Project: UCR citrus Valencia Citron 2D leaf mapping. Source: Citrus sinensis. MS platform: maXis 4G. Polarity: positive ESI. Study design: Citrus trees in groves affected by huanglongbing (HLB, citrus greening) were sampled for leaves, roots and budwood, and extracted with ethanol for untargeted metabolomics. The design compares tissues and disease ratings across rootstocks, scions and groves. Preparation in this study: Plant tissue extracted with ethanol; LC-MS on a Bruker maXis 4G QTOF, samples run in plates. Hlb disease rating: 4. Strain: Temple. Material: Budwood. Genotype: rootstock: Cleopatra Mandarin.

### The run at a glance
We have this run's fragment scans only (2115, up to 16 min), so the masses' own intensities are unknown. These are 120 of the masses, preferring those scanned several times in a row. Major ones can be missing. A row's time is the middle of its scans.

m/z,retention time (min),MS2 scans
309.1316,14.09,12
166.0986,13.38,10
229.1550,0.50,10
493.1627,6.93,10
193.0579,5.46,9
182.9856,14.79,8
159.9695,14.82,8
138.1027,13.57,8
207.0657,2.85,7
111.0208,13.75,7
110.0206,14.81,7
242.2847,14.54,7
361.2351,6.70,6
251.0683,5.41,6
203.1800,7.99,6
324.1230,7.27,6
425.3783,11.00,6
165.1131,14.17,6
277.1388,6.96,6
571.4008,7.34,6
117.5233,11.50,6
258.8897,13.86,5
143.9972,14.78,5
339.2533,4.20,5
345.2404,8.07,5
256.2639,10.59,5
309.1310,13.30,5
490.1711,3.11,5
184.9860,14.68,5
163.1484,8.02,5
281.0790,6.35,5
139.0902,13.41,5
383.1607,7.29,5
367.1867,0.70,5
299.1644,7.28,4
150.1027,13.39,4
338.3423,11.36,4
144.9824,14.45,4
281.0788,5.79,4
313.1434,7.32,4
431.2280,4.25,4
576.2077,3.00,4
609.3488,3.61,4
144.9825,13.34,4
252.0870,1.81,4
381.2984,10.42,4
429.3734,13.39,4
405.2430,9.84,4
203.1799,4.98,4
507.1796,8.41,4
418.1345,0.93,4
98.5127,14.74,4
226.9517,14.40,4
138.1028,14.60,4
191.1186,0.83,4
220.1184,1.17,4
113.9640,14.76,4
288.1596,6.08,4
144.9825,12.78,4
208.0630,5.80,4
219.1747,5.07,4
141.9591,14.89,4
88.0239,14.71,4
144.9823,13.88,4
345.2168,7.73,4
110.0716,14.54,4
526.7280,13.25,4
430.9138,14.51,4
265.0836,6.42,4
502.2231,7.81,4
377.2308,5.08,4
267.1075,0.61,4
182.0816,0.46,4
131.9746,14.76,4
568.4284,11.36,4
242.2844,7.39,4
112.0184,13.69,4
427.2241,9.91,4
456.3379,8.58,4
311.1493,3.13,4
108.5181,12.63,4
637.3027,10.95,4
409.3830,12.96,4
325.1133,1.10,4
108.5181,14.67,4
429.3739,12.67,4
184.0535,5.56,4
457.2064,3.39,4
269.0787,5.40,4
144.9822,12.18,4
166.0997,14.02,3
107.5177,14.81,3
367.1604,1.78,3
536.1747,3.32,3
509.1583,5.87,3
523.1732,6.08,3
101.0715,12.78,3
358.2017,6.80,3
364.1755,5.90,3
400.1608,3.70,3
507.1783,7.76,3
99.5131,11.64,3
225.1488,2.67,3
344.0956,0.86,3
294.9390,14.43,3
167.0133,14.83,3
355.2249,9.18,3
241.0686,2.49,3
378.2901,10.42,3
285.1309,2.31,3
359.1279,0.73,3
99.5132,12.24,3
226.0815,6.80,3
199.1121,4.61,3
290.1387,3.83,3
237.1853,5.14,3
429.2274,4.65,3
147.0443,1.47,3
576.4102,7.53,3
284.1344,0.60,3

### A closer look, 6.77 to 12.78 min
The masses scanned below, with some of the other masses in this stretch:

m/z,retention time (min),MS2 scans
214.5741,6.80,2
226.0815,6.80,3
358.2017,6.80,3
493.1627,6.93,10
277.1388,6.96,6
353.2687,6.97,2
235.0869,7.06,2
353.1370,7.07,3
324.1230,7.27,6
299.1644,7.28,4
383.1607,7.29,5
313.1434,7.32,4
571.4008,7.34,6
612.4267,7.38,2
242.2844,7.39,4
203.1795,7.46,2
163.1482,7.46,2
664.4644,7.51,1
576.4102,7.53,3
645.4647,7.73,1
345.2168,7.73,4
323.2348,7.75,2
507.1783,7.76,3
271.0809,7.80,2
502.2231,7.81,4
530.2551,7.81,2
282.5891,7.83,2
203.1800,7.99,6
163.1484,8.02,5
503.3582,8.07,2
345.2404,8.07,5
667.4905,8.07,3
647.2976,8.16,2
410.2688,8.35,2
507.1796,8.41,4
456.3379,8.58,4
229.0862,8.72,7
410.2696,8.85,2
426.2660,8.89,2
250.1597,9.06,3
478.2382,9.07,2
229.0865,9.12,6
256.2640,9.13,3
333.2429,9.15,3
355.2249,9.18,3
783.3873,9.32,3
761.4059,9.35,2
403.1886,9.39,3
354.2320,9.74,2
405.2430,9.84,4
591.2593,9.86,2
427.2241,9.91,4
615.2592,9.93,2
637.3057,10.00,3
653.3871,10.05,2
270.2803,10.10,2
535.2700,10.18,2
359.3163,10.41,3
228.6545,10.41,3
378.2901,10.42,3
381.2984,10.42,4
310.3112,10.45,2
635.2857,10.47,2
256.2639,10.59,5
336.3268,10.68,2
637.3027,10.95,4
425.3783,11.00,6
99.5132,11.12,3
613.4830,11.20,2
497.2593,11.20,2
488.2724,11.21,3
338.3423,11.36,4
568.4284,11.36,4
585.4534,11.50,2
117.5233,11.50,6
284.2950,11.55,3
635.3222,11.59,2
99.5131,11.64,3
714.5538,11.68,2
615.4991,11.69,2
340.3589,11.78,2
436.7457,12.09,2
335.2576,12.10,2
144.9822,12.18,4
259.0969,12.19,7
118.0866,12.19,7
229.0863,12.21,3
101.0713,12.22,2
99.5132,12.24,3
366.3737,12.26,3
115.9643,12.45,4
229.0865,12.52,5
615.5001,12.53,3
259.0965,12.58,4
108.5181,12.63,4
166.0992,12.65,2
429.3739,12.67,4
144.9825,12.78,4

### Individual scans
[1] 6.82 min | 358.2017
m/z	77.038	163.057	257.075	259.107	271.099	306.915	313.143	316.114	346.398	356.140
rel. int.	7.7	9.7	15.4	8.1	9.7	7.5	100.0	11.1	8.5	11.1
Composition C21H28NO4+; not identified further.
Assigned peaks:
- 77.038 C6H5+
- 313.143 C19H21O4+ loss of C2H7N

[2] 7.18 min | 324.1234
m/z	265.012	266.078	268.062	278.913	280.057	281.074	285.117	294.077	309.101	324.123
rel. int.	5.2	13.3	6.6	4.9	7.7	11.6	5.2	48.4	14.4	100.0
Composition C19H18NO4+; not identified further.
Assigned peaks:
- 268.062 C15H10NO4+ loss of C4H8
- 294.077 C17H12NO4+ loss of C2H6
- 309.101 C18H15NO4+•
- 324.123 C19H18NO4+ precursor

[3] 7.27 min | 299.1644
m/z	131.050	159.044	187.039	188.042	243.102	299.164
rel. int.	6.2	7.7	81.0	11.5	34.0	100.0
Ion C19H23O3+, likely [M+H]+ of C19H22O3; structure open.
Candidates for C19H22O3 [M+H]+, with the chance of each:
- 7-hydroxy-6,8-bis(3-methylbut-2-enyl)chromen-2-one, CC(C)=CCc1cc2ccc(=O)oc2c(CC=C(C)C)c1O (15%)
- none of these (85%)
Assigned peaks:
- 131.050 C9H7O+
- 159.044 C10H7O2+
- 187.039 C11H7O3+
- 243.102 C15H15O3+ loss of C4H8
- 299.164 C19H23O3+ precursor

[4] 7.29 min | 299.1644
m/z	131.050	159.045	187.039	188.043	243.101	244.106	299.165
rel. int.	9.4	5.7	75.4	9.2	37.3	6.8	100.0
Ion C19H23O3+, likely [M+H]+ of C19H22O3; structure open.
Candidates for C19H22O3 [M+H]+, with the chance of each:
- 7-hydroxy-6,8-bis(3-methylbut-2-enyl)chromen-2-one, CC(C)=CCc1cc2ccc(=O)oc2c(CC=C(C)C)c1O (15%)
- none of these (85%)
Assigned peaks:
- 131.050 C9H7O+
- 159.045 C10H7O2+
- 187.039 C11H7O3+
- 243.101 C15H15O3+ loss of C4H8
- 299.165 C19H23O3+ precursor

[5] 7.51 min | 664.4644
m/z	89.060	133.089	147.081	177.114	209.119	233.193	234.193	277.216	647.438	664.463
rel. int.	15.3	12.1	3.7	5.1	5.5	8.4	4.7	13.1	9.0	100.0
Ion formula probably C34H66NO11+.

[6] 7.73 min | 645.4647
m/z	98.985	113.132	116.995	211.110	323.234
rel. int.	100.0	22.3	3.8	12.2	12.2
Composition C32H71O8P2+; not identified further. Likely class: Organic phosphoric acids and derivatives.
Candidates for C16H35O4P [2M+H]+, with the chance of each:
- Bis(2-ethylhexyl) phosphate, CCCCC(CC)COP(=O)(O)OCC(CC)CCCC (25%)
- bis(6-methylheptyl) hydrogen phosphate, CC(C)CCCCCOP(=O)(O)OCCCCCC(C)C (4%)
- none of these (71%)
Assigned peaks:
- 98.985 H4O4P+
- 113.132 C8H17+
- 211.110 C8H20O4P+

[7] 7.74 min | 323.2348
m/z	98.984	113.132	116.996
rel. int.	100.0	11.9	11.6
[M+H]+ of C16H35O4P; best candidate, uncertain: Bis(2-ethylhexyl) phosphate, CCCCC(CC)COP(=O)(O)OCC(CC)CCCC. Likely class: Organic phosphoric acids and derivatives.
Candidates for C16H35O4P [M+H]+, with the chance of each:
- Bis(2-ethylhexyl) phosphate, CCCCC(CC)COP(=O)(O)OCC(CC)CCCC (62%)
- none of these (38%)
Assigned peaks:
- 98.984 H4O4P+
- 113.132 C8H17+

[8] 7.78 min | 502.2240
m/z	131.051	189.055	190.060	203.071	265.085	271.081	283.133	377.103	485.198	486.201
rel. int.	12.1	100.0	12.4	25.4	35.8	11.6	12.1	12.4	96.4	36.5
Ion C30H32NO6+, likely [M+NH4]+ of C30H28O6; structure open. Likely class: Coumarins and derivatives.
Assigned peaks:
- 189.055 C11H9O3+
- 203.071 C12H11O3+
- 283.133 C18H19O3+
- 377.103 C22H17O6+
- 485.198 C30H29O6+ loss of NH3

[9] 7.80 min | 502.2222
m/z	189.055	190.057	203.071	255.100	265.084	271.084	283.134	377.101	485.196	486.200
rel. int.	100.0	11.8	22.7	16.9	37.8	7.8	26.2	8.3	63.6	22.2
Ion C30H32NO6+, likely [M+NH4]+ of C30H28O6; structure open. Likely class: Coumarins and derivatives.
Assigned peaks:
- 189.055 C11H9O3+
- 203.071 C12H11O3+
- 283.134 C18H19O3+
- 485.196 C30H29O6+ loss of NH3

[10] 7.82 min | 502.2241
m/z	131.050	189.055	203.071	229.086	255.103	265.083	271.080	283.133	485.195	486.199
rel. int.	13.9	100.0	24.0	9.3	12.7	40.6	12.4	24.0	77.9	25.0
Ion C30H32NO6+, likely [M+NH4]+ of C30H28O6; structure open. Likely class: Coumarins and derivatives.
Assigned peaks:
- 131.050 C9H7O+
- 189.055 C11H9O3+
- 203.071 C12H11O3+
- 229.086 C14H13O3+
- 255.103 C16H15O3+
- 283.133 C18H19O3+
- 485.195 C30H29O6+ loss of NH3

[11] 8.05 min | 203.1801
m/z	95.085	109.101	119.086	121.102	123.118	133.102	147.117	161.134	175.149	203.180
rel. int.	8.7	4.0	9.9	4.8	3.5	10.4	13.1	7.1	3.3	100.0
Composition C15H23+; not identified further.
Assigned peaks:
- 95.085 C7H11+
- 109.101 C8H13+ loss of C7H10
- 119.086 C9H11+ loss of C6H12
- 121.102 C9H13+ loss of C6H10
- 123.118 C9H15+ loss of C6H8
- 133.102 C10H13+ loss of C5H10
- 147.117 C11H15+ loss of C4H8
- 161.134 C12H17+ loss of C3H6
- 175.149 C13H19+ loss of C2H4
- 203.180 C15H23+ precursor

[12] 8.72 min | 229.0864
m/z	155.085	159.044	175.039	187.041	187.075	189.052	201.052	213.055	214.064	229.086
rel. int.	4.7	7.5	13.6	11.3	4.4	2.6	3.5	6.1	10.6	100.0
Composition C14H13O3+; not identified further.
Candidates, with the chance of each:
- 2,2-dimethylpyrano[3,2-h]chromen-9-one, CC1(C)C=Cc2ccc3ccc(=O)oc3c2O1 as [M+H]+ (4%)
- Marmesin, CC(C)(O)C1Cc2cc3ccc(=O)oc3cc2O1 as [M+H-H2O]+ (4%)
- 2,2-dimethylpyrano[3,2-c]chromen-5-one, CC1(C)C=Cc2c(c3ccccc3oc2=O)O1 as [M+H]+ (3%)
- angenomalin, C=C(C)C1Cc2c(ccc3ccc(=O)oc23)O1 as [M+H]+ (3%)
- none of these (86%)
Assigned peaks:
- 159.044 C10H7O2+ loss of C4H6O
- 175.039 C10H7O3+ loss of C4H6
- 187.075 C12H11O2+ loss of C2H2O
- 213.055 C13H9O3+ loss of CH4
- 214.064 C13H10O3+•
- 229.086 C14H13O3+ precursor

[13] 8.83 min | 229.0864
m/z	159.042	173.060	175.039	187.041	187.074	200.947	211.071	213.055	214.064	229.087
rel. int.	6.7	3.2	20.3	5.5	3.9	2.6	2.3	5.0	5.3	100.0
Composition C14H13O3+; not identified further. Likely class: Coumarins and derivatives.
Candidates, with the chance of each:
- Seselin, CC1(C)C=Cc2c(ccc3ccc(=O)oc23)O1 as [M+H]+ (24%)
- Marmesin, CC(C)(O)C1Cc2cc3ccc(=O)oc3cc2O1 as [M+H-H2O]+ (16%)
- 2,2-dimethylpyrano[3,2-c]chromen-5-one, CC1(C)C=Cc2c(c3ccccc3oc2=O)O1 as [M+H]+ (11%)
- 2-prop-1-en-2-yl-2,3-dihydrofuro[2,3-g]chromen-6-one, C=C(C)C1Cc2cc3oc(=O)ccc3cc2O1 as [M+H]+ (6%)
- none of these (43%)
Assigned peaks:
- 173.060 C11H9O2+ loss of C3H4O
- 175.039 C10H7O3+ loss of C4H6
- 213.055 C13H9O3+ loss of CH4
- 229.087 C14H13O3+ precursor

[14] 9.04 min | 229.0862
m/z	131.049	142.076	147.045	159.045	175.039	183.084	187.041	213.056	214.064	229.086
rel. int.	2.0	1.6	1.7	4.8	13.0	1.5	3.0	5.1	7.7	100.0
Composition C14H13O3+; not identified further. Likely class: Coumarins and derivatives.
Candidates, with the chance of each:
- Marmesin, CC(C)(O)C1Cc2cc3ccc(=O)oc3cc2O1 as [M+H-H2O]+ (23%)
- angenomalin, C=C(C)C1Cc2c(ccc3ccc(=O)oc23)O1 as [M+H]+ (7%)
- 2-prop-1-en-2-yl-2,3-dihydrofuro[2,3-g]chromen-6-one, C=C(C)C1Cc2cc3oc(=O)ccc3cc2O1 as [M+H]+ (5%)
- none of these (65%)
Assigned peaks:
- 131.049 C9H7O+ loss of C5H6O2
- 147.045 C9H7O2+ loss of C5H6O
- 159.045 C10H7O2+ loss of C4H6O
- 175.039 C10H7O3+ loss of C4H6
- 213.056 C13H9O3+ loss of CH4
- 214.064 C13H10O3+•
- 229.086 C14H13O3+ precursor

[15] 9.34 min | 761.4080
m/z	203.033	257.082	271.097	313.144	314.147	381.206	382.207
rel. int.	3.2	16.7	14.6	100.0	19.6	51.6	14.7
Composition C48H57O8+; not identified further. Likely class: Coumarins and derivatives.
Assigned peaks:
- 257.082 C15H13O4+
- 271.097 C16H15O4+
- 313.144 C19H21O4+
- 381.206 C24H29O4+

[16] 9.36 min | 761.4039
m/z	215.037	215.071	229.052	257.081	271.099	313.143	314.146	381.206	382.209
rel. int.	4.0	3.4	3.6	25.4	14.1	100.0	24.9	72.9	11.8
Composition C48H57O8+; not identified further. Likely class: Coumarins and derivatives.
Assigned peaks:
- 257.081 C15H13O4+
- 313.143 C19H21O4+
- 381.206 C24H29O4+

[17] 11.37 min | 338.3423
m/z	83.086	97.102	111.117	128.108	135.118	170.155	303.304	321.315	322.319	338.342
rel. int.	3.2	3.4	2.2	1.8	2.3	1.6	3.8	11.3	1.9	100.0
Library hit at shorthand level: FA 22:1 amide | C22H43NO | [M+H]+. The chain is known only by its carbons and double bonds. Class: fatty acid amide.
Assigned peaks:
- 83.086 C6H11+
- 97.102 C7H13+
- 111.117 C8H15+
- 128.108 C7H14NO+
- 135.118 C10H15+
- 170.155 C10H20NO+
- 321.315 C22H41O+ loss of NH3
- 338.342 C22H44NO+ precursor

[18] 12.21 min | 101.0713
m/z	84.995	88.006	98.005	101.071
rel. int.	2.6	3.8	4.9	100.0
Ion formula probably C4H9N2O+.

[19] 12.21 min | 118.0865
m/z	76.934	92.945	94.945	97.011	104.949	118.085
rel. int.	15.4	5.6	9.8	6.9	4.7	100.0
Composition C5H12NO2+; not identified further.

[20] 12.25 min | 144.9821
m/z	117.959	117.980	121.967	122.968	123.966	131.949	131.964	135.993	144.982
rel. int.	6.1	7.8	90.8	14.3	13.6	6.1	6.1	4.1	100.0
Likely inorganic or metal-containing ion.

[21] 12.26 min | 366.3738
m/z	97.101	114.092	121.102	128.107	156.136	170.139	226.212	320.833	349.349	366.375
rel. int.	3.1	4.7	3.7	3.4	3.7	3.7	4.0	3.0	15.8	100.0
A weak lead: FA 24:1 amide, C24H47NO, [M+H]+.

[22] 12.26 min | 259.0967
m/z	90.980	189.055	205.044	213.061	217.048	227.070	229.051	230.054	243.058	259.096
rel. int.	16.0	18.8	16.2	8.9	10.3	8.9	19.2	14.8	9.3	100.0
Composition C15H15O4+; not identified further.

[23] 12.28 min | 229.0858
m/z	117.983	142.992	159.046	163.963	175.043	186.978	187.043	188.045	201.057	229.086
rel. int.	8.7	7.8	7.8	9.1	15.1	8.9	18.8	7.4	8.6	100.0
Composition C14H13O3+; not identified further. This scan alone may not settle the call.

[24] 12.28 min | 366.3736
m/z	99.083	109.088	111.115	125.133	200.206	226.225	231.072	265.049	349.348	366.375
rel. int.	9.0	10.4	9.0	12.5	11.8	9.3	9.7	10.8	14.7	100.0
Ion formula probably C24H48NO+.

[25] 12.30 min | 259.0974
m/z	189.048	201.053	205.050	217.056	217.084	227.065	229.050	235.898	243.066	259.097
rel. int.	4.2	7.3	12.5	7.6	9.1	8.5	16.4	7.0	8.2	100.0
Ion formula probably C15H15O4+.

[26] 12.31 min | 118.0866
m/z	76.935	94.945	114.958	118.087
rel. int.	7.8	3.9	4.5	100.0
Composition C5H12NO2+; not identified further.

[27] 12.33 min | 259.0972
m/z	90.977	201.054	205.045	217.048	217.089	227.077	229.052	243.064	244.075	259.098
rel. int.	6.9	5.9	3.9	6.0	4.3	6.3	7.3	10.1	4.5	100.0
Ion formula probably C15H15O4+.

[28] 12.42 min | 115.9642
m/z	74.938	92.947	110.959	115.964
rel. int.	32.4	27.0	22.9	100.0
Likely inorganic or metal-containing ion.

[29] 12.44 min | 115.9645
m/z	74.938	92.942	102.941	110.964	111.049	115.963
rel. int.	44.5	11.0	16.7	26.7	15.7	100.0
Likely inorganic or metal-containing ion.

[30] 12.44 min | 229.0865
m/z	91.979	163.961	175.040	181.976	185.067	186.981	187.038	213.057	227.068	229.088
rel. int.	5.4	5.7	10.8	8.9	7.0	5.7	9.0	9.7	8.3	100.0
Ion C14H13O3+, likely [M+H]+ of C14H12O3; structure open.

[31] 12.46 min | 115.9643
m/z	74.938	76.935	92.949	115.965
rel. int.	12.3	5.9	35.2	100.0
Likely inorganic or metal-containing ion. This scan alone may not settle the call.

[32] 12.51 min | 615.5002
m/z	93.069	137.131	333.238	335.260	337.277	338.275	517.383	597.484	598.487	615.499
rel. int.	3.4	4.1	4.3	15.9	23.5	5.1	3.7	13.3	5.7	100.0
Ion formula probably C39H67O5+. This scan alone may not settle the call.

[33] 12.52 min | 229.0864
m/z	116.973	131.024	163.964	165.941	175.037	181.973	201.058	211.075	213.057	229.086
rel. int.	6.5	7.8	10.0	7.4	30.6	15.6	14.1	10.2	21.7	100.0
Losses from the precursor: H2O to 211.075. No formula scored well. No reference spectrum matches.

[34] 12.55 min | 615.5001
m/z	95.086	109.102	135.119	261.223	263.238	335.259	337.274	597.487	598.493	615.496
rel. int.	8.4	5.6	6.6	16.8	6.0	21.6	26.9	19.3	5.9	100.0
Small ions: 109.102 C8H13+, 95.086 C7H11+. No formula scored well. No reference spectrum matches.

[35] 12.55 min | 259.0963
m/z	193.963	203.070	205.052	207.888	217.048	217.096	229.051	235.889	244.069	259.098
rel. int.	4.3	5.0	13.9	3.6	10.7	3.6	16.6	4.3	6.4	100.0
Composition C15H15O4+; not identified further.

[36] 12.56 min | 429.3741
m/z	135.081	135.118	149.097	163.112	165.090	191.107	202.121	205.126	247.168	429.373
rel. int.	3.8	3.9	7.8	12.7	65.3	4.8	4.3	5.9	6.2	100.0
Composition C29H49O2+; not identified further.

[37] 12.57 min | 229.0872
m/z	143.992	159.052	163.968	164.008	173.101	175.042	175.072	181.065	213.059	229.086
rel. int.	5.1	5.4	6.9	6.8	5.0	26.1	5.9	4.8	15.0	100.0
Composition C14H13O3+; not identified further. This scan alone may not settle the call.

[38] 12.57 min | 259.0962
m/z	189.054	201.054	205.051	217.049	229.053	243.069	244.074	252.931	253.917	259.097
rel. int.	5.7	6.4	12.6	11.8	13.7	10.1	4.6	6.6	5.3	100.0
Composition C15H15O4+; not identified further. This scan alone may not settle the call.

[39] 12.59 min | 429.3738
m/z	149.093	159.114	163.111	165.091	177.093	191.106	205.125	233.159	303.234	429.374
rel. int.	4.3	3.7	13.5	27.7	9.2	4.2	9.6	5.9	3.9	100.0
Composition C29H49O2+; not identified further.

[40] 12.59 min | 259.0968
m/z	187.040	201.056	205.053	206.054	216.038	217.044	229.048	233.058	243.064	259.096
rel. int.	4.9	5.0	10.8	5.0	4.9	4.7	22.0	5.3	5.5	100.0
Ion formula probably C15H15O4+.

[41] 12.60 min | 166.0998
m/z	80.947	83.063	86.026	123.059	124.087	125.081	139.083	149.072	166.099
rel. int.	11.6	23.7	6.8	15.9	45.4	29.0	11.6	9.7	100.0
Losses from the precursor: NH3 to 149.072. No formula scored well. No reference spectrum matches.

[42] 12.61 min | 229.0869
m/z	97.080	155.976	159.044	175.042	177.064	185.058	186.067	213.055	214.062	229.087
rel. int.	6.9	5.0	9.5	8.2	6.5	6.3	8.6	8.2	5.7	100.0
Ion formula probably C14H13O3+.

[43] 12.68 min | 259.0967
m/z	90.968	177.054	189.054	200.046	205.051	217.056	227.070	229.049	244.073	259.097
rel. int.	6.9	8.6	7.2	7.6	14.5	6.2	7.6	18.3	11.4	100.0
Ion formula probably C15H15O4+.

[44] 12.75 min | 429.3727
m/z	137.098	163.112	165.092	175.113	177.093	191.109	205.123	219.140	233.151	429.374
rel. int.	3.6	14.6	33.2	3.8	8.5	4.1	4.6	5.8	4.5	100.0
Composition C29H49O2+; not identified further. This scan alone may not settle the call.
Assigned peaks:
- 163.112 C11H15O+
- 165.092 C10H13O2+
- 175.113 C12H15O+
- 205.123 C13H17O2+
- 429.374 C29H49O2+ precursor

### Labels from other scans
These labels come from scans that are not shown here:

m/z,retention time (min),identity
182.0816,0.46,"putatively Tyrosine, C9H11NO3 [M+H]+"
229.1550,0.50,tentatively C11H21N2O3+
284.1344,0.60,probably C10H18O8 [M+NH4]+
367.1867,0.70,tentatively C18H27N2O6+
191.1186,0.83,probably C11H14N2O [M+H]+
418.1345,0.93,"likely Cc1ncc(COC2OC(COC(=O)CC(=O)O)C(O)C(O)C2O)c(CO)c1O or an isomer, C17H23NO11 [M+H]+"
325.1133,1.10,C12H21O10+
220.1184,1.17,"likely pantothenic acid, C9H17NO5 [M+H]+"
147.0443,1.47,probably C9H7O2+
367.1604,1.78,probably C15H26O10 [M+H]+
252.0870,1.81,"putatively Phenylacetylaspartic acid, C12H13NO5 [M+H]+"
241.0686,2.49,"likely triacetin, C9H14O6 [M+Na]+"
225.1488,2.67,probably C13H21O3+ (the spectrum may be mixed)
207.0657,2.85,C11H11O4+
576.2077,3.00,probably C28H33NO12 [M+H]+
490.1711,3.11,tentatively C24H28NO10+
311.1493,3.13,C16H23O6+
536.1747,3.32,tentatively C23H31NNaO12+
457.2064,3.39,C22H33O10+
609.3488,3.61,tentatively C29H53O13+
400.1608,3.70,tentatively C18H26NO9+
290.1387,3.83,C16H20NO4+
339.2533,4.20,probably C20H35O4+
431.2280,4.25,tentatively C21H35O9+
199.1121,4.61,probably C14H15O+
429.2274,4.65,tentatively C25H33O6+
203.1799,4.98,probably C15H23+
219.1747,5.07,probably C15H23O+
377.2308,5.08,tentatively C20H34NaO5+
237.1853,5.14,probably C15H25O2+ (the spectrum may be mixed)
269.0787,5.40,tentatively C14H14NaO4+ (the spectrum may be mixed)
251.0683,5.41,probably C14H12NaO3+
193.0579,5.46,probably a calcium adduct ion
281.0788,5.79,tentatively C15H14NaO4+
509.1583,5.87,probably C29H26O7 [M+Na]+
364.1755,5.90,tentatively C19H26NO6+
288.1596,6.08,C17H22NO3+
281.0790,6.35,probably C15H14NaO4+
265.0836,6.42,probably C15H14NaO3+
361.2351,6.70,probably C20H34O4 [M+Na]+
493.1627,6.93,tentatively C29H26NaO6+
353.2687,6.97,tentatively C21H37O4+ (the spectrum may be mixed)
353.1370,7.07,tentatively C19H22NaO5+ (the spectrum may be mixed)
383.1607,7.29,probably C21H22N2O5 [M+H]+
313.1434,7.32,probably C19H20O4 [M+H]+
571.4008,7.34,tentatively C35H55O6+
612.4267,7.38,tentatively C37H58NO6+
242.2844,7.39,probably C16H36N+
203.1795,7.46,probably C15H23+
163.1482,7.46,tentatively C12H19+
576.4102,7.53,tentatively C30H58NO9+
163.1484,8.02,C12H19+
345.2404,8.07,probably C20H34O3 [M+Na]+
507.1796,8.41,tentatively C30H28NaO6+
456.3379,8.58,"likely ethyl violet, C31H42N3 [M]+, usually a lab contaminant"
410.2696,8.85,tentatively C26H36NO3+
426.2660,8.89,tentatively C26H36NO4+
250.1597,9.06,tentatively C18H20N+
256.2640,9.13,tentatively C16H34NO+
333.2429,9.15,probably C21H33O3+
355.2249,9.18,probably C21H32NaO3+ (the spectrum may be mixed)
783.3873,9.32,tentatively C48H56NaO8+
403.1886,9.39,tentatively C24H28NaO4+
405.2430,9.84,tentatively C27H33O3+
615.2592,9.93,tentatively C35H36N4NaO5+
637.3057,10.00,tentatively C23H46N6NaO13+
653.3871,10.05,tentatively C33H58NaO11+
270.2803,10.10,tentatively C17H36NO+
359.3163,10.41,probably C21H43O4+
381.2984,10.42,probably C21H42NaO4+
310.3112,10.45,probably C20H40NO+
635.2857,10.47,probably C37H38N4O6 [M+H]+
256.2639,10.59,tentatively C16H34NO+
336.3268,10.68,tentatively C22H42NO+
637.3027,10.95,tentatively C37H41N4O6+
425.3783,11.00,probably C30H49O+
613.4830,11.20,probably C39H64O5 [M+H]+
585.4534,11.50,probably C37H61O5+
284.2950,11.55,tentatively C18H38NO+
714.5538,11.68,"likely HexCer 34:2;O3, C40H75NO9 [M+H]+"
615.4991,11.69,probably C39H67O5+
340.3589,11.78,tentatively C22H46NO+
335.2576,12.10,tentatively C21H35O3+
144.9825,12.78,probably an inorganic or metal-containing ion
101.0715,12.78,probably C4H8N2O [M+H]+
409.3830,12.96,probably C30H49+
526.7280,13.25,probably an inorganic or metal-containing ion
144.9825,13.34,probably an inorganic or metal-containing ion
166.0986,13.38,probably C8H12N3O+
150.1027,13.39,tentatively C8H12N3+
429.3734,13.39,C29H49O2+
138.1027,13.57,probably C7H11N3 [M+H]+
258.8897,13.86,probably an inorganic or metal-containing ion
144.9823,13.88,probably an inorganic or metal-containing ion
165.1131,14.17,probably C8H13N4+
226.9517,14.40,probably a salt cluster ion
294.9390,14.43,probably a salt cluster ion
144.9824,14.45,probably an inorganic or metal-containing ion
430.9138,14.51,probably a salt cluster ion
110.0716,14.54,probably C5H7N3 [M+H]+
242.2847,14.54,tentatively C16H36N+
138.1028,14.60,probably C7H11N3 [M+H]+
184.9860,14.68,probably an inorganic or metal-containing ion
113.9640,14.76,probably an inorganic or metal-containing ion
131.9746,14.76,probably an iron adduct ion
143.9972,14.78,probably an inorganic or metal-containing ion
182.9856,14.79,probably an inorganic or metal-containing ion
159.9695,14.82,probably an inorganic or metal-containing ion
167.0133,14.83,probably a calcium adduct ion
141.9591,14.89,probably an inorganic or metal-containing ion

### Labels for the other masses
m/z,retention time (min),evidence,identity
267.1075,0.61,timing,probably [M+H]+ of the molecule that gives 284.1344 (C10H18O8)
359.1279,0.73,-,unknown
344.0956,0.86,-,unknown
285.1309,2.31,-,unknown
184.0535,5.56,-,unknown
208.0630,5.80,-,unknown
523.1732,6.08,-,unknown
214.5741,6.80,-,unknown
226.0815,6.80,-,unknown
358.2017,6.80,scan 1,C21H28NO4+
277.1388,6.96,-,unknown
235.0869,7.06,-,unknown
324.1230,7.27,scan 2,C19H18NO4+
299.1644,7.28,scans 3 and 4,probably C19H22O3 [M+H]+
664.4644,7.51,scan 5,tentatively C34H66NO11+
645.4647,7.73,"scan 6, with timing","probably [2M+H]+ of the molecule that gives 323.2348 (tentatively Bis(2-ethylhexyl) phosphate), usually a lab contaminant"
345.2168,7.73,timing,"probably [M+Na]+ of the molecule that gives 323.2348 (tentatively Bis(2-ethylhexyl) phosphate), usually a lab contaminant"
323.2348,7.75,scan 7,"tentatively Bis(2-ethylhexyl) phosphate, C16H35O4P [M+H]+, usually a lab contaminant"
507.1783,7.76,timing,probably [M+Na]+ of the molecule that gives 502.2231 (C30H28O6)
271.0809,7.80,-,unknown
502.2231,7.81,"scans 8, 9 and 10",probably C30H28O6 [M+NH4]+
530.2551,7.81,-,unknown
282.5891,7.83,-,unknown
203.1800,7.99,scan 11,C15H23+
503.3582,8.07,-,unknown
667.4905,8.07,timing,probably [2M+Na]+ of the molecule that gives 345.2404 (C20H34O3)
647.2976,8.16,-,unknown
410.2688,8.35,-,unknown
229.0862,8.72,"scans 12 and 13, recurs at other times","C14H13O3+ (perhaps background, or a peak's tail)"
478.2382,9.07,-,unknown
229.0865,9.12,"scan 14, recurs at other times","C14H13O3+ (perhaps background, or a peak's tail)"
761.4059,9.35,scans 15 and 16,C48H57O8+
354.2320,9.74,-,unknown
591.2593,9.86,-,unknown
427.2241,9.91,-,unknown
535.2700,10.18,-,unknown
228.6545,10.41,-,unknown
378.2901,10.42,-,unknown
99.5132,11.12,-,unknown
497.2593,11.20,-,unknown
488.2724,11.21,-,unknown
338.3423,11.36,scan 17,"putatively FA 22:1 amide, C22H43NO [M+H]+, usually a lab contaminant"
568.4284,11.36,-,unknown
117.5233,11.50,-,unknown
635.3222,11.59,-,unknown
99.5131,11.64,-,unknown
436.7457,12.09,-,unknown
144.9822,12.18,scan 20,probably an inorganic or metal-containing ion
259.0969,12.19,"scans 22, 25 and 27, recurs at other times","probably C15H15O4+ (perhaps background, or a peak's tail)"
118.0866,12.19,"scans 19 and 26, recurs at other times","probably C5H12NO2+ (perhaps background, or a peak's tail)"
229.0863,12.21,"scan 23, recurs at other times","probably C14H13O3+ (perhaps background, or a peak's tail)"
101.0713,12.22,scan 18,tentatively C4H9N2O+
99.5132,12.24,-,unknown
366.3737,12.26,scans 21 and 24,"tentatively FA 24:1 amide, C24H47NO [M+H]+, usually a lab contaminant"
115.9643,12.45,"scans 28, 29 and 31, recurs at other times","probably an inorganic or metal-containing ion (perhaps background, or a peak's tail)"
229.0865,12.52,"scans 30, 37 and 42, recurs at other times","probably C14H12O3 [M+H]+ (perhaps background, or a peak's tail)"
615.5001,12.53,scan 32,tentatively C39H67O5+
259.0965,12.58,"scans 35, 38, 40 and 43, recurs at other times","probably C15H15O4+ (perhaps background, or a peak's tail)"
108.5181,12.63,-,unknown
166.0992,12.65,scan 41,unknown
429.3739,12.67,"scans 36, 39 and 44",probably C29H49O2+
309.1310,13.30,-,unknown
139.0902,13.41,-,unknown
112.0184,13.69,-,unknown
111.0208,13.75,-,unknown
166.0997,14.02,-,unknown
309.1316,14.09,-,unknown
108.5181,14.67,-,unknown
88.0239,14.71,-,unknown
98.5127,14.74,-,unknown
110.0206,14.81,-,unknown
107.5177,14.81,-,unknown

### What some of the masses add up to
- At 0.60 min, 2 masses probably come from one molecule, C10H18O8: 284.1344 [M+NH4]+ and 267.1075 [M+H]+.
- At 7.75 min, 3 masses probably come from one molecule, tentatively Bis(2-ethylhexyl) phosphate (C16H35O4P), usually a lab contaminant: 323.2348 [M+H]+, 345.2168 [M+Na]+ and 645.4647 [2M+H]+.
- At 7.81 min, 2 masses probably come from one molecule, C30H28O6: 502.2231 [M+NH4]+ and 507.1783 [M+Na]+.
- At 8.07 min, 2 masses probably come from one molecule, C20H34O3: 345.2404 [M+Na]+ and 667.4905 [2M+Na]+.